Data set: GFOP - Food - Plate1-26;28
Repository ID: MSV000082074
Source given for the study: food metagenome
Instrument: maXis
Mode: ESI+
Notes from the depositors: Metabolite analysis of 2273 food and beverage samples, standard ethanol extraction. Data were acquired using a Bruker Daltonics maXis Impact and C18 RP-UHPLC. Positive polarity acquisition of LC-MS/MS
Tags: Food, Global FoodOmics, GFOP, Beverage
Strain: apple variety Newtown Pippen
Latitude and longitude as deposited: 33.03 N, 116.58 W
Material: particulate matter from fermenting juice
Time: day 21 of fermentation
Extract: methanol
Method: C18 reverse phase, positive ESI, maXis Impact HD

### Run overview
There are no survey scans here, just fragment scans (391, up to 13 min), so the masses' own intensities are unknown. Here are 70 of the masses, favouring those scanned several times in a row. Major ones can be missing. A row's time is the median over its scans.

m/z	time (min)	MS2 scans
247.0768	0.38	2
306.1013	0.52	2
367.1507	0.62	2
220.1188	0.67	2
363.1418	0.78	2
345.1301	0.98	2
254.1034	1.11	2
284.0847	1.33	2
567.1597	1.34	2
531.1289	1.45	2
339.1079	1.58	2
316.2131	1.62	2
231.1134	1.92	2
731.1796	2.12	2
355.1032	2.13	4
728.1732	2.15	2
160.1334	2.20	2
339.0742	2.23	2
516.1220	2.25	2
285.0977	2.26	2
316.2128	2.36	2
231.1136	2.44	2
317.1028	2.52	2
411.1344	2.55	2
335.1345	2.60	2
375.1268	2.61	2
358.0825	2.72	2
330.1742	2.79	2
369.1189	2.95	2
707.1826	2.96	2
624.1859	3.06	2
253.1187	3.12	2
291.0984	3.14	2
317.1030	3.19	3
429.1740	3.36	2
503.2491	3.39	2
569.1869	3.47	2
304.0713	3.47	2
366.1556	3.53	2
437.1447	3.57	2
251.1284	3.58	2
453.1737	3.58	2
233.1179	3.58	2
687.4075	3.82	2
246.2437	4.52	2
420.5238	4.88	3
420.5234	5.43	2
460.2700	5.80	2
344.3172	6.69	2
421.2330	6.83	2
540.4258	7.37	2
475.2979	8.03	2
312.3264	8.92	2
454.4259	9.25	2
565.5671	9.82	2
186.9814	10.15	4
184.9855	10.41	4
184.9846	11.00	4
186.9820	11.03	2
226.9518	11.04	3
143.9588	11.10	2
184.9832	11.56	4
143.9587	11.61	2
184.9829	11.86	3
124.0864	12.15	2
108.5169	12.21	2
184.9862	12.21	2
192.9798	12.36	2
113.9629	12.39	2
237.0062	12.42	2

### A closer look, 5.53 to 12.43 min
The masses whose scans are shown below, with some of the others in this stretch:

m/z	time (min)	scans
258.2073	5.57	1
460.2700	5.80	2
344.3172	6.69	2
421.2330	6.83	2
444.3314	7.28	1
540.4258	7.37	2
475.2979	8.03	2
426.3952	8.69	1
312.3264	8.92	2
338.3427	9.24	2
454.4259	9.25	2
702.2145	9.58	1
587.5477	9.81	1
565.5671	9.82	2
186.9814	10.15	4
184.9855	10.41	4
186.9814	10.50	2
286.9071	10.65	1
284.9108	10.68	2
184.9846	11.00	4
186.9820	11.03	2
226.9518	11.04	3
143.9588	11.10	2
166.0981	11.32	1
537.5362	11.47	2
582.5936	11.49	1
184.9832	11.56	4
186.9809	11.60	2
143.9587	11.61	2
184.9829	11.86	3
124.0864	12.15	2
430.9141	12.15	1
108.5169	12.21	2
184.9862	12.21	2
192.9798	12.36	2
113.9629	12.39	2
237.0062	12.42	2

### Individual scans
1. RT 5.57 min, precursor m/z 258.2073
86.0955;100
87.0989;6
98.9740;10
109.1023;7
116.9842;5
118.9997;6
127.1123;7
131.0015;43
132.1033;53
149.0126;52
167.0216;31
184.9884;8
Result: Tentative composition C14H28NO3+. This spectrum alone may not be enough to confirm it.

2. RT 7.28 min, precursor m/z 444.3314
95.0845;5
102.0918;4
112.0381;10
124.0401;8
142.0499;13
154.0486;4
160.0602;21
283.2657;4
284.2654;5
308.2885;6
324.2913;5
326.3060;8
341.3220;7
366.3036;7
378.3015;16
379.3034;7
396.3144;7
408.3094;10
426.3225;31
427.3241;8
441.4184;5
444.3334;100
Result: Neutral losses: 2 H2O to 408.3094. Fragments with one fitting formula: 142.0499 C6H8NO3+, 102.0918 C5H12NO+.

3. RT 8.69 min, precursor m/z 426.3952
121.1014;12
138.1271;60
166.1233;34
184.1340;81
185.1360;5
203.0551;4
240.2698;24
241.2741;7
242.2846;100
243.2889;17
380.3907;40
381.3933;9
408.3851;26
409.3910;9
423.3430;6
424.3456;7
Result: Fragments with one fitting formula: 138.1271 C9H16N+, 121.1014 C9H13+.

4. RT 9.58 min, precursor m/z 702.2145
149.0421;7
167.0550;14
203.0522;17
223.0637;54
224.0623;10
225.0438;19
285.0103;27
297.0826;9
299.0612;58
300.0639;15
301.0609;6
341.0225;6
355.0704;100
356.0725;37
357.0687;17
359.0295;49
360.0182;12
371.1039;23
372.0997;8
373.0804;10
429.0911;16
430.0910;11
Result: Likely siloxane background ion.

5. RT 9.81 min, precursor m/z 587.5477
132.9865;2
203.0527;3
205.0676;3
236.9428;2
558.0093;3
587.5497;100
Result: Composition C36H72N2NaO2+; not identified further. Another ion of the same compound would help confirm this.

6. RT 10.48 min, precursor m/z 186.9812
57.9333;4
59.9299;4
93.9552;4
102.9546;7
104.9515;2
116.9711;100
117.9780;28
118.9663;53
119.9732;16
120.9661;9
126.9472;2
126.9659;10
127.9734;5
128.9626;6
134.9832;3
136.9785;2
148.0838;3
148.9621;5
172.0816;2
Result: Likely inorganic or metal-containing ion.

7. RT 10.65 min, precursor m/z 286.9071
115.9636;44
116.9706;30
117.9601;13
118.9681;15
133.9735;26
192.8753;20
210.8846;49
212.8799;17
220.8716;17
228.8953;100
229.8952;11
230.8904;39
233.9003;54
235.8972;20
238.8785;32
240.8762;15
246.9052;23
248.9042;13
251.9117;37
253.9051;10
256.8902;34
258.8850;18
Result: Likely inorganic or metal-containing ion.

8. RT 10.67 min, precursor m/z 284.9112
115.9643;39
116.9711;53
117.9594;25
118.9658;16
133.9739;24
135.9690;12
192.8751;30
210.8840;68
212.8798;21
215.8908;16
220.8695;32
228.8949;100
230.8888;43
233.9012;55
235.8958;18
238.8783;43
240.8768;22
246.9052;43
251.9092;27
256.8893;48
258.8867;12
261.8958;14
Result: Likely inorganic or metal-containing ion.

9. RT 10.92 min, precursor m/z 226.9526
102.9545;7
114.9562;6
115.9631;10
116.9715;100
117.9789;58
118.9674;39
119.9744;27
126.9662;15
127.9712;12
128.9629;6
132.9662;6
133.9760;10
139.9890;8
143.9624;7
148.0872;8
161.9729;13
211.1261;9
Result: Likely salt cluster ion.

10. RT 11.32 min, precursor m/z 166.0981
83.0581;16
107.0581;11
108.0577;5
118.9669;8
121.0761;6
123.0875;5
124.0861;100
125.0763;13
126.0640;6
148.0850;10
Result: Likely formula C8H11N3O ([M+H]+, ion C8H12N3O+). A better scan would help confirm this.
Peaks:
- 121.0761 = C7H9N2+ loss of CH3NO
- 124.0861 = C6H10N3+ loss of C2H2O
Candidates for C8H11N3O [M+H]+, with the chance of each:
- N-(2,5-dimethylpyrimidin-4-yl)acetamide, CC(=O)Nc1nc(C)ncc1C (in silico), p=0.08
- CC(=O)Nc1cnc(C)nc1C (in silico), p=0.04
- CC(=O)Nc1nc(C)cnc1C (in silico), p=0.03
- none of these, p=0.85

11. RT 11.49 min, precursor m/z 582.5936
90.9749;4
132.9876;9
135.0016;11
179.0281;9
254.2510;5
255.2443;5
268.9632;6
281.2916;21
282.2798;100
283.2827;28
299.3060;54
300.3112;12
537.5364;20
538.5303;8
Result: Likely N-[2-(hexadecanoylamino)ethyl]octadecanamide, CCCCCCCCCCCCCCCCCC(=O)NCCNC(=O)CCCCCCCCCCCCCCC or a close isomer (C36H72N2O2, [M+NH4]+).
Peaks:
- 282.2798 = C18H36NO+
- 299.3060 = C18H39N2O+
- 537.5364 = C34H69N2O2+ loss of C2H7N
- 538.5303 = C33H68N3O2+ loss of C3H8

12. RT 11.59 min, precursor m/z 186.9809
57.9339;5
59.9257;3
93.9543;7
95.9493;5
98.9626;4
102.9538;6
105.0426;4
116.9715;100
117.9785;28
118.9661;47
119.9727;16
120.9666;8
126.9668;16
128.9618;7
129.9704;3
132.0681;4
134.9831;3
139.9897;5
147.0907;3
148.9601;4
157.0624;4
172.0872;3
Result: Likely inorganic or metal-containing ion.

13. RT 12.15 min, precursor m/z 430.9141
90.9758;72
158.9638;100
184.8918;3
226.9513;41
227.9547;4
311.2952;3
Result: Likely salt cluster ion.

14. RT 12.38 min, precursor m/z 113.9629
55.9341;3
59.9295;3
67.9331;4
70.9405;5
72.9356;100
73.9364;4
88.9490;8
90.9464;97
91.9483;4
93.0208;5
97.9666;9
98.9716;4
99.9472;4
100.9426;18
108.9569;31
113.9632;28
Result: Likely inorganic or metal-containing ion.

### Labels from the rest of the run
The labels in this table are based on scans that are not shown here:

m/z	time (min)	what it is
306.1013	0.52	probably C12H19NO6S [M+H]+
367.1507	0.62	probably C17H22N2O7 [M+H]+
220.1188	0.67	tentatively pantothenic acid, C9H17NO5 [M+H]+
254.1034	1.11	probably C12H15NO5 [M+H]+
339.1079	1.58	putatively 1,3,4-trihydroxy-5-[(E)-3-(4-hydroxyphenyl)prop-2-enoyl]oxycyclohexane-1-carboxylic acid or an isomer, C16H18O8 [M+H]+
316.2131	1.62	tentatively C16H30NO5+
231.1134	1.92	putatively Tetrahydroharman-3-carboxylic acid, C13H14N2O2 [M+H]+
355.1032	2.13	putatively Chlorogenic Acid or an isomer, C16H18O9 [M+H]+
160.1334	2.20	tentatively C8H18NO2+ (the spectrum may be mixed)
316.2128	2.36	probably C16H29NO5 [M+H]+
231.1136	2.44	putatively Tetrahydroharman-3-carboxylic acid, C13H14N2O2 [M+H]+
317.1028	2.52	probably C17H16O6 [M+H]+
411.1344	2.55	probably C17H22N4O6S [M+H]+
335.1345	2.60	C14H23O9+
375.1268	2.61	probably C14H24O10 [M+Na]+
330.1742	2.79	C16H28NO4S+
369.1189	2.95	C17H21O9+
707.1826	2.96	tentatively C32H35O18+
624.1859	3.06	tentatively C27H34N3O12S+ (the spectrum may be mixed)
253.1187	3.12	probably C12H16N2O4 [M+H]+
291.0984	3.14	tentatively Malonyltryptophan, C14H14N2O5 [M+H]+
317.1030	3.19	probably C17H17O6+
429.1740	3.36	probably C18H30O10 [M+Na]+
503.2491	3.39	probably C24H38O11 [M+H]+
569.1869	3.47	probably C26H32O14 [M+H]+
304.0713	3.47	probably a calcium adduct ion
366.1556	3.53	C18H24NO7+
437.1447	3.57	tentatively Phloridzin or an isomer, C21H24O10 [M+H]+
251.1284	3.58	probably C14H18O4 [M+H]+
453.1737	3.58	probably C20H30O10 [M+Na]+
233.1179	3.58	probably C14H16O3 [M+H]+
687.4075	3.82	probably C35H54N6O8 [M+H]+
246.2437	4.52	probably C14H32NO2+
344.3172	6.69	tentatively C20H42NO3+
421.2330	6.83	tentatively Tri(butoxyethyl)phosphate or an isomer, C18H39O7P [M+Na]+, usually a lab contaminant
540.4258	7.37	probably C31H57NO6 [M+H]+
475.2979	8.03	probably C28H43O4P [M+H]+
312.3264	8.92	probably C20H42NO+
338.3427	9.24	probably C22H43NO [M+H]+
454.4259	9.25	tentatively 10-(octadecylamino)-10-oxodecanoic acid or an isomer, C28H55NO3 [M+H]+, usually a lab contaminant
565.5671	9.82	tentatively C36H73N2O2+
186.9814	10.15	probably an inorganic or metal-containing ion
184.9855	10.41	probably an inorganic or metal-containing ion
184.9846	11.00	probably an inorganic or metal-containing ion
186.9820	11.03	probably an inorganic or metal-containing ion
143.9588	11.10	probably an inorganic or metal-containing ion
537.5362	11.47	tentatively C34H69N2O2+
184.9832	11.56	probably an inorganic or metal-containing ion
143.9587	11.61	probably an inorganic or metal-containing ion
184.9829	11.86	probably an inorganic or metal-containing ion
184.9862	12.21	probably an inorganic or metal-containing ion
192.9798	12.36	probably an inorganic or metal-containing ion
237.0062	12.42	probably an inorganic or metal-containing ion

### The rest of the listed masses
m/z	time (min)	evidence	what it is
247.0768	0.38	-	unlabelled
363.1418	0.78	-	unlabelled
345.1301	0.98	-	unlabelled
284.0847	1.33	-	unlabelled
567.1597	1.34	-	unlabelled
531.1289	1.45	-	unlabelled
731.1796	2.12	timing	probably [2M+Na]+ of the molecule that gives 355.1032 (putatively Chlorogenic Acid or an isomer)
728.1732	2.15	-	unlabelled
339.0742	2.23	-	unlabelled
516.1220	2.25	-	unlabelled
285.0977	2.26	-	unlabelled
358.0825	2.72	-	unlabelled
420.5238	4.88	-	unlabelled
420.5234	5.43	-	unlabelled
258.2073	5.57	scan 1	tentatively C14H28NO3+
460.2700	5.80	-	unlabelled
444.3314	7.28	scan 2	unlabelled
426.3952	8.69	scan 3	unlabelled
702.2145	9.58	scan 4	probably a siloxane background ion
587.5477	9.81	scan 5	probably C36H72N2NaO2+
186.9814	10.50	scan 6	probably an inorganic or metal-containing ion
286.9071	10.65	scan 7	probably an inorganic or metal-containing ion
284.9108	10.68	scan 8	probably an inorganic or metal-containing ion
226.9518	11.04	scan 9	probably a salt cluster ion
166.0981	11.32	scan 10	probably C8H11N3O [M+H]+
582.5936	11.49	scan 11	likely N-[2-(hexadecanoylamino)ethyl]octadecanamide or an isomer, C36H72N2O2 [M+NH4]+, usually a lab contaminant
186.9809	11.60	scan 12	probably an inorganic or metal-containing ion
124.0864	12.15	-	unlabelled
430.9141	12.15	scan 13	probably a salt cluster ion
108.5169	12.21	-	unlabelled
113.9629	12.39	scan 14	probably an inorganic or metal-containing ion

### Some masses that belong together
- At 2.13 min, 2 masses probably come from one molecule, putatively Chlorogenic Acid or an isomer (C16H18O9): 355.1032 [M+H]+ and 731.1796 [2M+Na]+.